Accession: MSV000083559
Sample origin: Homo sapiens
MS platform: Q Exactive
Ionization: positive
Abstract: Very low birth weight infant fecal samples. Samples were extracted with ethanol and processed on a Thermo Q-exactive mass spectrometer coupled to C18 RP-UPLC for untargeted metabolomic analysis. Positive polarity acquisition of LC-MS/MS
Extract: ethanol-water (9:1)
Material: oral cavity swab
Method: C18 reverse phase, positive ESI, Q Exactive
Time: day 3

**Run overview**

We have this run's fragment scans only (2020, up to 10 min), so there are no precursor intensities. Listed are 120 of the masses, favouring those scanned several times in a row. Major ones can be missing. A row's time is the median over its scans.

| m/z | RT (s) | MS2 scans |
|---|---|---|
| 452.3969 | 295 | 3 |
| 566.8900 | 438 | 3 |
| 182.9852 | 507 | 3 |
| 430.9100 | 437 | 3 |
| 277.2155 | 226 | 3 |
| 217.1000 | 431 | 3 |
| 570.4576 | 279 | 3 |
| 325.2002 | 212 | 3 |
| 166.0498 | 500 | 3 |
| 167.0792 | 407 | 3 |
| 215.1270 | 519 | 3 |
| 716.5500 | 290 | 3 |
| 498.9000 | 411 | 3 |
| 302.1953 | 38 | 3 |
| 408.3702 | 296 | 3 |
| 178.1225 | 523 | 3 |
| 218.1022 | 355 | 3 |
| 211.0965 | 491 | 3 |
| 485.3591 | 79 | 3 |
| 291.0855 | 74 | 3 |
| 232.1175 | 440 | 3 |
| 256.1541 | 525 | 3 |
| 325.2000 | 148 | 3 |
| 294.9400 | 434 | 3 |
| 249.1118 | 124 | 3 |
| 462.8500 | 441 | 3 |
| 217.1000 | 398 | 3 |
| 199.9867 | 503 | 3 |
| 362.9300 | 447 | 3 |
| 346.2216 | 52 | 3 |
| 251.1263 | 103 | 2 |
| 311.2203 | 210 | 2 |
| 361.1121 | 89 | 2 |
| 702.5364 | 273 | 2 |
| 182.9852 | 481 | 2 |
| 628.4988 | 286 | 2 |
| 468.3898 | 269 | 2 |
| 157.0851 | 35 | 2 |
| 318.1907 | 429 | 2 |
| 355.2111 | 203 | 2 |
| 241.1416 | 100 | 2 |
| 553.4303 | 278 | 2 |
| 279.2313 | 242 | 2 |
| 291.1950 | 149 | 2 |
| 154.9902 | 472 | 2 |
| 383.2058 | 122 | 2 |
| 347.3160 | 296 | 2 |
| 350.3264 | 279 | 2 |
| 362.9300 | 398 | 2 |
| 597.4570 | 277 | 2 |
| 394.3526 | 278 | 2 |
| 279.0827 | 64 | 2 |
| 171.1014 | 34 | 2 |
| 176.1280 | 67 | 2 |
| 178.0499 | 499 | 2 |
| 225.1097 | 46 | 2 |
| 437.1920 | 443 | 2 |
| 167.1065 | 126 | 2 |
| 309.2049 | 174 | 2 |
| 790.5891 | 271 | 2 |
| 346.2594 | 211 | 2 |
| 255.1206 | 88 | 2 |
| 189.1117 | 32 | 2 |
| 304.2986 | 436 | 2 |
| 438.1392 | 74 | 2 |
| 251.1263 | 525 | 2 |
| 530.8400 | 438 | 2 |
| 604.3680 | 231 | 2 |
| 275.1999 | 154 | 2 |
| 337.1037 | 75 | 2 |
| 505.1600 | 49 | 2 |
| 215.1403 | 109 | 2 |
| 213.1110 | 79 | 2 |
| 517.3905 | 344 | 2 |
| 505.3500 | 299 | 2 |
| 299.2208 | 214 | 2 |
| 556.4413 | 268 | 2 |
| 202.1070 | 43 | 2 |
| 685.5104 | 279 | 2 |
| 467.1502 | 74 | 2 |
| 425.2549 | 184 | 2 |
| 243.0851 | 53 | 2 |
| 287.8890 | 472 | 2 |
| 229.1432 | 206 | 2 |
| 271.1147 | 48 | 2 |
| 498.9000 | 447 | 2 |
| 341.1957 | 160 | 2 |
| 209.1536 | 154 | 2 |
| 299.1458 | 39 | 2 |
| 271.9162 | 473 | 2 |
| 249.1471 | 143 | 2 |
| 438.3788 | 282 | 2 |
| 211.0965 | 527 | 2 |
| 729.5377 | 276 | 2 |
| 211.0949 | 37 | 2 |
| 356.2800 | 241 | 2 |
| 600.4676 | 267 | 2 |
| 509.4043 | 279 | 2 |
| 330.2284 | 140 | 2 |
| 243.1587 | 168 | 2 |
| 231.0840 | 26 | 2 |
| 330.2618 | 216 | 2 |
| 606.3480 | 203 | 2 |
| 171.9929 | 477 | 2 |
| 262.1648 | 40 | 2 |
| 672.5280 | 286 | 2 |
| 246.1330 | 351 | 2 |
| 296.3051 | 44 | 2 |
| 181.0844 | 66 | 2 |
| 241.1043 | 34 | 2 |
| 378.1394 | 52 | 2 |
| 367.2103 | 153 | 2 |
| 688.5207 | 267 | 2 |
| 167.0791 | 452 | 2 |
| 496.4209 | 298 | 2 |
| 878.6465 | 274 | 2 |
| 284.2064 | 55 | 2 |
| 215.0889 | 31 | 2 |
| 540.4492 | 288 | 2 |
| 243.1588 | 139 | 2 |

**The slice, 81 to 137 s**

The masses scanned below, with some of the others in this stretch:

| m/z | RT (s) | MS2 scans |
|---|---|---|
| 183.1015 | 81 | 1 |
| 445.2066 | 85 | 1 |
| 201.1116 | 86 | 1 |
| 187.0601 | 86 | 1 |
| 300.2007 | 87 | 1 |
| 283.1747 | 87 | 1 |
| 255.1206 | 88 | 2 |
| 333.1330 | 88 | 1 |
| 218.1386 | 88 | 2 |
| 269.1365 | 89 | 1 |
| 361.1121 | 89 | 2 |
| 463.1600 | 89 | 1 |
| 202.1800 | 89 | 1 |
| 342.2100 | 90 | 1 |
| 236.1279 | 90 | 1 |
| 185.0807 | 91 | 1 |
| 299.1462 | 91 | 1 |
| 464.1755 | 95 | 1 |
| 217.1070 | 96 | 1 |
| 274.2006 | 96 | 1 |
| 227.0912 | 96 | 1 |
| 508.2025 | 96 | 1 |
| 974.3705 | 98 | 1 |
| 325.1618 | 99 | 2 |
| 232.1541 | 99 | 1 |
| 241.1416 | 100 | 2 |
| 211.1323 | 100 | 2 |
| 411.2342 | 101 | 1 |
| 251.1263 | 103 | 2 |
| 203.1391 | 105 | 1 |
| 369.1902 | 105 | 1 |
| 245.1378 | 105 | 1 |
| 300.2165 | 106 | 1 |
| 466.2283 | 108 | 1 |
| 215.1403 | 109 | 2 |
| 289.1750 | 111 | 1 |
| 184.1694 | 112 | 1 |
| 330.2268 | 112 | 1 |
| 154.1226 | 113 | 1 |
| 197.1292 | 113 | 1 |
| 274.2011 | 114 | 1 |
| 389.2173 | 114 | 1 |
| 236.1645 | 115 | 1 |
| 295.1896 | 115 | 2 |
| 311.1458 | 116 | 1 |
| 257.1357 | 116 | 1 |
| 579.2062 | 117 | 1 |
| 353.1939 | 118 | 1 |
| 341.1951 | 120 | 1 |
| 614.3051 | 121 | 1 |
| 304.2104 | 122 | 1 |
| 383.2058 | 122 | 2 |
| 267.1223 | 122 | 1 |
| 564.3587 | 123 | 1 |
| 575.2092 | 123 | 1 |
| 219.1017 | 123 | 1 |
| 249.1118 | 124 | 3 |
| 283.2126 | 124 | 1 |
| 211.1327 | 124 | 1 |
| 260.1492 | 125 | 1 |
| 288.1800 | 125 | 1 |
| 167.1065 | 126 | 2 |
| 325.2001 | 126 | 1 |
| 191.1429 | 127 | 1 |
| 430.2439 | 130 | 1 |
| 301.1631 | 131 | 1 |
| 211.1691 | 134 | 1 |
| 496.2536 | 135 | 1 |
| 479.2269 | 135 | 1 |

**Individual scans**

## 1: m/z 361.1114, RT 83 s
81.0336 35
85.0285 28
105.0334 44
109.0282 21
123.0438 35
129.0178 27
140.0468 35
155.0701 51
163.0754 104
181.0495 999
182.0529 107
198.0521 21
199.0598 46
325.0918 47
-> Mass differences fit C6H12O6 to 181.0495. [M+H]+ of C15H20O10; a weak lead is COc1cc(C(=O)OCC2OC(O)C(O)C(O)C2O)cc(OC)c1O or something close to it.

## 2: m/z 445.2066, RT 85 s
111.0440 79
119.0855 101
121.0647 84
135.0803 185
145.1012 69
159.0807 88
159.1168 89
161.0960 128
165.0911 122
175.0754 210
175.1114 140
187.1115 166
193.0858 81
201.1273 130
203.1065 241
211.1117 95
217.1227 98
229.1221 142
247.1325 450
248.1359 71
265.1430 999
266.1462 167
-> [M+H]+ of C21H32O10; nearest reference CC(C=CC1(O)C2(C)COC1(C)CC(OC1OC(CO)C(O)C(O)C1O)C2)=CC(=O)O, or a close isomer.

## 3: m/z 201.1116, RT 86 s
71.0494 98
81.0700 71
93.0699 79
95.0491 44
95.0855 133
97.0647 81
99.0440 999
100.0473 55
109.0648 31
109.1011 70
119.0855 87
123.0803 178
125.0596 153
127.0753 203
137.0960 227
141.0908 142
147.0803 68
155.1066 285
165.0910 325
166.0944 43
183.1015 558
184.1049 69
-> Composition C10H17O4+; not identified further.

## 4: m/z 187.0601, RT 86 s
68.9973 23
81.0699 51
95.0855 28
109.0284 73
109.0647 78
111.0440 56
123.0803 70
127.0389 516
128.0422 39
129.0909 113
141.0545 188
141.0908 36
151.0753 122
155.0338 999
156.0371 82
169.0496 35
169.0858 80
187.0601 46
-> Ion C8H11O5+, likely [M+H]+ of C8H10O5; structure open.
Structure candidates for C8H10O5 [M+H]+, most likely first:
- 5,6-dimethoxybenzene-1,2,4-triol, COc1c(O)cc(O)c(O)c1OC: 0.08
- 3,6-dimethoxybenzene-1,2,4-triol, COc1cc(O)c(OC)c(O)c1O (in silico): 0.07
- 2,4-dimethoxybenzene-1,3,5-triol, COc1c(O)cc(O)c(OC)c1O: 0.04
- 4R-Talactone B, COC(=O)CC1=C(O)C(=O)OC1C: 0.04
- not listed: 0.77

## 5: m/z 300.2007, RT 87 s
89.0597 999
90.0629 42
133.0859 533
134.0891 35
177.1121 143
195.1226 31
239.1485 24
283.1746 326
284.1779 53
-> Hexaethylene glycol, OCCOCCOCCOCCOCCOCCO; C12H26O7, [M+NH4]+. No standard was run.
Structure candidates for C12H26O7 [M+NH4]+, most likely first:
- Hexaethylene glycol, OCCOCCOCCOCCOCCOCCO: 0.94
- not listed: 0.06

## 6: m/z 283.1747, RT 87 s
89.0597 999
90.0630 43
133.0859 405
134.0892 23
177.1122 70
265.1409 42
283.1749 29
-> Comes out with scan 5, and together they fit one molecule, C12H26O7, as [M+NH4]+ there and [M+H]+ here. Neutral formula C12H26O7 ([M+H]+); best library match Hexaethylene glycol, SMILES OCCOCCOCCOCCOCCOCCO. Regioisomers cannot be ruled out by MS2.

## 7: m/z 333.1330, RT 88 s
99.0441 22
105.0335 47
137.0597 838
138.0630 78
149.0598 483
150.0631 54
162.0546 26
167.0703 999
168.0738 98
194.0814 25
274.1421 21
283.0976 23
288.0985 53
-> Composition C18H21O6+; not identified further.

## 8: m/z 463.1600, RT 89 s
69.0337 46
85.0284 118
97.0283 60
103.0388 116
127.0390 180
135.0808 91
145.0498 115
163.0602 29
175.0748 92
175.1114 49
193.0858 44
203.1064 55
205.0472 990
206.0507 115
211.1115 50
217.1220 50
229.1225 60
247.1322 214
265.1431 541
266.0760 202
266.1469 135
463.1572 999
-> Ion C21H28NaO10+, likely [M+Na]+ of C21H28O10; structure open. A better scan would help confirm this.
Structure candidates for C21H28O10 [M+Na]+, most likely first:
- COc1cc(C(O)C(CO)Oc2c(OC)cc(C(O)C(O)CO)cc2OC)ccc1O: 0.42
- not listed: 0.58

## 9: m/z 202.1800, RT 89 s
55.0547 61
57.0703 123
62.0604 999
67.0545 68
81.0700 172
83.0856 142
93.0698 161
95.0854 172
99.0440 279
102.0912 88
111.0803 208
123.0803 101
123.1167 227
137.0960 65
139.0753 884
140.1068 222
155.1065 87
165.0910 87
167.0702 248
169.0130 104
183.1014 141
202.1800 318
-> Best ion formula, uncertain: C11H24NO2+.

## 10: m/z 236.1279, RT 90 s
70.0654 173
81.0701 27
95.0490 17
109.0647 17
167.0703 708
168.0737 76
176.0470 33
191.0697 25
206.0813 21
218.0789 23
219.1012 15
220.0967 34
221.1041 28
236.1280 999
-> Composition C13H18NO3+; not identified further.

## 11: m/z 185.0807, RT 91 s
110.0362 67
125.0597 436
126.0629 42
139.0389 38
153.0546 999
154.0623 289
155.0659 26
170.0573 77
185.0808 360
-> Neutral formula C9H12O4 ([M+H]+); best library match 3,4,5-Trimethoxyphenol, SMILES COc1cc(O)cc(OC)c1OC. A positional isomer or stereoisomer could give the same spectrum.

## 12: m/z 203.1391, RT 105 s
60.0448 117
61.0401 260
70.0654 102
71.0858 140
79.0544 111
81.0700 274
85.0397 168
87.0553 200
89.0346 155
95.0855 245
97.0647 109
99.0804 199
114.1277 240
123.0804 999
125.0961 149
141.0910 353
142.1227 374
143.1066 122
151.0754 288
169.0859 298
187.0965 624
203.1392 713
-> Composition C9H19N2O3+; not identified further. A better scan would help confirm this.

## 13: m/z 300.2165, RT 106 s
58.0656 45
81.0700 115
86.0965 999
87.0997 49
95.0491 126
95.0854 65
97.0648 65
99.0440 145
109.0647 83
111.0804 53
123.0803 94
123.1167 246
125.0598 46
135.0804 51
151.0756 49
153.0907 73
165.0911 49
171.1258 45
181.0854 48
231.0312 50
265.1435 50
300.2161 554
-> Best ion formula, uncertain: C16H30NO4+.

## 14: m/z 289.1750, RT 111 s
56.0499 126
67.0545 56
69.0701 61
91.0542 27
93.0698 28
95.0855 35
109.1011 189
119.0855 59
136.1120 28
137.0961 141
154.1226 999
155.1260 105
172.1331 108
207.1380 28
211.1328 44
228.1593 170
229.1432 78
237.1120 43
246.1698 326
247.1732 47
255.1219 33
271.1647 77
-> Ion C13H25N2O5+, likely [M+H]+ of C13H24N2O5; structure open.

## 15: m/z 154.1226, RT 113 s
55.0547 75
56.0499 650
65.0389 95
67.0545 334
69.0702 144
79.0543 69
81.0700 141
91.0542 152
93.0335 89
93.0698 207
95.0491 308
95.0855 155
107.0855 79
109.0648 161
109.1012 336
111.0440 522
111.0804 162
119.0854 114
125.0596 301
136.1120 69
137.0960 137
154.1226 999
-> Composition C9H16NO+; not identified further.

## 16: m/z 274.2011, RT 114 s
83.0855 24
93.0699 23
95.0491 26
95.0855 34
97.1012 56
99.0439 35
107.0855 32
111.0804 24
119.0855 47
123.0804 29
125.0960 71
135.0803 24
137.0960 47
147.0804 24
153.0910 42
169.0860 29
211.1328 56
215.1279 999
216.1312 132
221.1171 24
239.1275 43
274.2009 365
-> Mass differences fit C3H9N to 215.1279. Ion C14H28NO4+, likely [M]+ of C14H28NO4; structure open.
Structure candidates for C14H28NO4 [M]+, most likely first:
- 2-(8-carboxyoctanoyloxy)ethyl-trimethylazanium, C[N+](C)(C)CCOC(=O)CCCCCCCC(=O)O (in silico): 0.11
- not listed: 0.89

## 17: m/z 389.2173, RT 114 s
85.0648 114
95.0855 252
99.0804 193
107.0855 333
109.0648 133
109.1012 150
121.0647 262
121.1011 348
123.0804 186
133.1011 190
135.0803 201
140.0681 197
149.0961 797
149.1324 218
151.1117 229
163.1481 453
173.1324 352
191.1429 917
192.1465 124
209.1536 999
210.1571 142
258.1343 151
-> Ion C19H33O8+, likely [M+H]+ of C19H32O8; structure open. Likely class: Fatty Acyls.

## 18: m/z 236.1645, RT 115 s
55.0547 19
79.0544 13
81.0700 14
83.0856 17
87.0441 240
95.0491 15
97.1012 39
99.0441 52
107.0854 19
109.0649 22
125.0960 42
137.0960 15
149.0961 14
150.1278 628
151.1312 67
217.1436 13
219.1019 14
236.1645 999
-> Composition C14H22NO2+; not identified further.

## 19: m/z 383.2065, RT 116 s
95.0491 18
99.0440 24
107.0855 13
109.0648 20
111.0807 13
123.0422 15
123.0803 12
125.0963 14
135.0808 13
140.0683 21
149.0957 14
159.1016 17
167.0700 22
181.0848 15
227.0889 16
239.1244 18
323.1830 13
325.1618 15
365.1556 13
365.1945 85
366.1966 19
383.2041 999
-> Fragments with one fitting formula: 111.0807 C7H11O+, 107.0855 C8H11+. Formula: undetermined. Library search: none.

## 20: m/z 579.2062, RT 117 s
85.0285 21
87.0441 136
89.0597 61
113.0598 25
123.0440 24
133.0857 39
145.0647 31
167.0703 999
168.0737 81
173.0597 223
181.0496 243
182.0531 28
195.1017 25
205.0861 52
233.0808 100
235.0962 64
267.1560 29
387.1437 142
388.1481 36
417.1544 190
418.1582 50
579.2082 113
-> Composition C28H35O13+; not identified further.
Structure candidates for C28H36O14 [M+H-H2O]+, most likely first:
- COc1cc(C2OCC3(OC4OC(CO)C(O)C(O)C4O)C(c4cc(OC)c(O)c(OC)c4)OCC23)cc(OC)c1O: 0.15
- not listed: 0.85

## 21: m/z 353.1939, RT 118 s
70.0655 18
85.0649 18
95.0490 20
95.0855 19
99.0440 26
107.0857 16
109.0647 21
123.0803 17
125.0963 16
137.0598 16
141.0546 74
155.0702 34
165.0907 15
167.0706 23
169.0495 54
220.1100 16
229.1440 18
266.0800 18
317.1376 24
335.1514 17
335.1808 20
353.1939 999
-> Fragments with one fitting formula: 107.0857 C8H11+, 95.0855 C7H11+, 70.0655 C4H8N+. Possible markers: 70.0655 (proline immonium). Formula: undetermined. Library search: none.

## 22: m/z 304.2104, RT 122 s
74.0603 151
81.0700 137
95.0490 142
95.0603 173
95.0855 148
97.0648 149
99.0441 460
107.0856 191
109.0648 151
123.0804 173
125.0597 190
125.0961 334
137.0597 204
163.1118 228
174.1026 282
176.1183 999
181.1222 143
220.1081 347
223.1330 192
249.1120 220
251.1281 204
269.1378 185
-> Best ion formula, uncertain: C15H30NO5+. Another ion of the same compound would help confirm this.

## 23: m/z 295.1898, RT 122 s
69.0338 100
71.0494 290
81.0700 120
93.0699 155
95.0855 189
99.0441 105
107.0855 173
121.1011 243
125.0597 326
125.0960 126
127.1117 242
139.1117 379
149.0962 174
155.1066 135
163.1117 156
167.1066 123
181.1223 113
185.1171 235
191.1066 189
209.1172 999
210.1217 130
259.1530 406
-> Ion C17H27O4+, likely [M+H]+ of C17H26O4; structure open.

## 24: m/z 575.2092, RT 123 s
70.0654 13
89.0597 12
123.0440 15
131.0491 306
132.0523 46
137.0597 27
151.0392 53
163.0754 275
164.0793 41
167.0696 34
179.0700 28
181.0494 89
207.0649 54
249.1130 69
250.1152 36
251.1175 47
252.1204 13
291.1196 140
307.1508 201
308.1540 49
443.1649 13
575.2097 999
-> Ion C27H36NaO12+, likely [M+Na]+ of C27H36O12; structure open.
Structure candidates for C27H36O12 [M+Na]+, most likely first:
- Lyoniside, COc1cc(C2c3c(cc(OC)c(O)c3OC)CC(CO)C2COC2OCC(O)C(O)C2O)cc(OC)c1O: 0.10
- not listed: 0.90

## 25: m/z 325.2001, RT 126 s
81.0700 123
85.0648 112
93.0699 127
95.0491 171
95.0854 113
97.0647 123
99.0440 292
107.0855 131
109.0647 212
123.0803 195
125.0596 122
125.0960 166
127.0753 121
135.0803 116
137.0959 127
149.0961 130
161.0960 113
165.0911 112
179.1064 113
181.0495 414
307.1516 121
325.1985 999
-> Fragments with one fitting formula: 107.0855 C8H11+, 95.0854 C7H11+, 93.0699 C7H9+, 81.0700 C6H9+. Ranked ion formulas (unconfirmed): C18H29O5+ 0.90. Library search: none. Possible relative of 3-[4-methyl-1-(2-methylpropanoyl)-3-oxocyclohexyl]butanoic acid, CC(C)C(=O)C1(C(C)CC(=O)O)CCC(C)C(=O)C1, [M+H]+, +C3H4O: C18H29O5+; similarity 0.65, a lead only.

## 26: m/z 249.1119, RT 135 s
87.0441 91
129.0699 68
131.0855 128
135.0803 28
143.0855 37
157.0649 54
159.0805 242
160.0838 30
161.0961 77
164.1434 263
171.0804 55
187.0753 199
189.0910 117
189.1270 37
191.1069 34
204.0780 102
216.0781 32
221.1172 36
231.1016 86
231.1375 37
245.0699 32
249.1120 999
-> Mass differences fit H2O to 231.1016, CO to 221.1172, C2H4O2 to 189.0910. Composition C14H17O4+; not identified further.

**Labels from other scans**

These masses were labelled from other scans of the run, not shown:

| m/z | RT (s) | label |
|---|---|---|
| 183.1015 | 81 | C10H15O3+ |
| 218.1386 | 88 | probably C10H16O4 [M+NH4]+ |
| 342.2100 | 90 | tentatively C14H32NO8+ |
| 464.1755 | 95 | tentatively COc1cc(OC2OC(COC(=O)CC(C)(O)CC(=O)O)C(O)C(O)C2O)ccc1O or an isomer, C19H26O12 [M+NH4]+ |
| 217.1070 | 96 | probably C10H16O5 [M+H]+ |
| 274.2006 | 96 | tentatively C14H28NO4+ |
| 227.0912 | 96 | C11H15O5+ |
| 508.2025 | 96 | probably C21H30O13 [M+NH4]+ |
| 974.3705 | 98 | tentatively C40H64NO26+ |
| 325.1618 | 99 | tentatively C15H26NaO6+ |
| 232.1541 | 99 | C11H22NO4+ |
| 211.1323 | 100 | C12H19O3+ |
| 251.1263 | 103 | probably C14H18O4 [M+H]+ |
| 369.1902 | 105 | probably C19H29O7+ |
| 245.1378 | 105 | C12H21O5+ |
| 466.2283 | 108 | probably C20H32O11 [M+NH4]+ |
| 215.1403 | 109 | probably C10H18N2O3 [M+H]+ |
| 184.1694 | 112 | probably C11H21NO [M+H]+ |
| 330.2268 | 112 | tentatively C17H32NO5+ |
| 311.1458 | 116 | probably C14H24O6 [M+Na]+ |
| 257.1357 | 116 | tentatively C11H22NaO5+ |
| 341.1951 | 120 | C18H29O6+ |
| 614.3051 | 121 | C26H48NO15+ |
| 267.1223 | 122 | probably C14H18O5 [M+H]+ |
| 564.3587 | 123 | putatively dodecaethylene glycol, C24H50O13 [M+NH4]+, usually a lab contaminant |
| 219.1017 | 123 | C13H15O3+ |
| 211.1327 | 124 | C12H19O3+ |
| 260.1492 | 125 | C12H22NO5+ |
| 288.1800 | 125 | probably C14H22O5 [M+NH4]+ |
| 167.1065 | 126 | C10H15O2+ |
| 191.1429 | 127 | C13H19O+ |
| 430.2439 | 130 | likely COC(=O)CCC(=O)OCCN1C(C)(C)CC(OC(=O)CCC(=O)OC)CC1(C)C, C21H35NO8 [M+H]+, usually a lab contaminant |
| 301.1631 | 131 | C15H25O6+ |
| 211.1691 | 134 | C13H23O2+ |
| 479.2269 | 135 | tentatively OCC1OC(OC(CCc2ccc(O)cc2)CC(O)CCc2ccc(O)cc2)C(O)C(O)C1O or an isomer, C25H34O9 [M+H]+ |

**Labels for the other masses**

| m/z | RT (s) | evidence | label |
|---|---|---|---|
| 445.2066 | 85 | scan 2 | tentatively CC(C=CC1(O)C2(C)COC1(C)CC(OC1OC(CO)C(O)C(O)C1O)C2)=CC(=O)O or an isomer, C21H32O10 [M+H]+ |
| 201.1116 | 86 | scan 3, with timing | probably [M+H]+ of the molecule that gives 218.1386 (C10H16O4) |
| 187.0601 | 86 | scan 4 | probably C8H10O5 [M+H]+ |
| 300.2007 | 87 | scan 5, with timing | probably [M+NH4]+ of the molecule that gives 283.1747 (putatively Hexaethylene glycol), usually a lab contaminant |
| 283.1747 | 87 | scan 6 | putatively Hexaethylene glycol, C12H26O7 [M+H]+, usually a lab contaminant |
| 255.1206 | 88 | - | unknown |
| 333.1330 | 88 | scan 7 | C18H21O6+ |
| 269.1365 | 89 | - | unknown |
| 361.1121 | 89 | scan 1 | tentatively COc1cc(C(=O)OCC2OC(O)C(O)C(O)C2O)cc(OC)c1O or an isomer, C15H20O10 [M+H]+ |
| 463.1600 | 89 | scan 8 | probably C21H28O10 [M+Na]+ |
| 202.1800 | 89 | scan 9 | tentatively C11H24NO2+ |
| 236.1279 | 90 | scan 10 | C13H18NO3+ |
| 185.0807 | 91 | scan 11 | putatively 3,4,5-Trimethoxyphenol, C9H12O4 [M+H]+ |
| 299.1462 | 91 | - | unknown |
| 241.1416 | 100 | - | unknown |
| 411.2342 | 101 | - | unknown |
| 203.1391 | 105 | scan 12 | probably C9H19N2O3+ |
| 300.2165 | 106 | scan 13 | tentatively C16H30NO4+ |
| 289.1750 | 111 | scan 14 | probably C13H24N2O5 [M+H]+ |
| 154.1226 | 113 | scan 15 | C9H16NO+ |
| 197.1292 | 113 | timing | probably [M+H-H2O]+ of the molecule that gives 215.1403 (C10H18N2O3) |
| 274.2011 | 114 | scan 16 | probably C14H28NO4 [M]+ |
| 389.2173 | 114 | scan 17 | probably C19H32O8 [M+H]+ |
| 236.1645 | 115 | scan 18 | C14H22NO2+ |
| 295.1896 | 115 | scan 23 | probably C17H26O4 [M+H]+ |
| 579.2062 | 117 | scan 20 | C28H35O13+ |
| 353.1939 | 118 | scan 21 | unknown |
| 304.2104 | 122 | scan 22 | tentatively C15H30NO5+ |
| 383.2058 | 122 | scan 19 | unknown |
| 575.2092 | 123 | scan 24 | probably C27H36O12 [M+Na]+ |
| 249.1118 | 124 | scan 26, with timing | probably [M+H-H2O]+ of the molecule that gives 267.1223 (C14H18O5) |
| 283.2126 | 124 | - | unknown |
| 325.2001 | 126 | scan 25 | unknown |
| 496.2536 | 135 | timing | probably [M+NH4]+ of the molecule that gives 479.2269 (C25H34O9) |

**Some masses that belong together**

- At 87 s, 2 masses probably come from one molecule, putatively Hexaethylene glycol (C12H26O7), usually a lab contaminant: 283.1747 [M+H]+ and 300.2007 [M+NH4]+.
- At 88 s, 2 masses probably come from one molecule, C10H16O4: 218.1386 [M+NH4]+ and 201.1116 [M+H]+.
- At 109 s, 2 masses probably come from one molecule, C10H18N2O3: 215.1403 [M+H]+ and 197.1292 [M+H-H2O]+.
- At 122 s, 2 masses probably come from one molecule, C14H18O5: 267.1223 [M+H]+ and 249.1118 [M+H-H2O]+.
- At 135 s, 2 masses probably come from one molecule, tentatively OCC1OC(OC(CCc2ccc(O)cc2)CC(O)CCc2ccc(O)cc2)C(O)C(O)C1O or an isomer (C25H34O9): 479.2269 [M+H]+ and 496.2536 [M+NH4]+.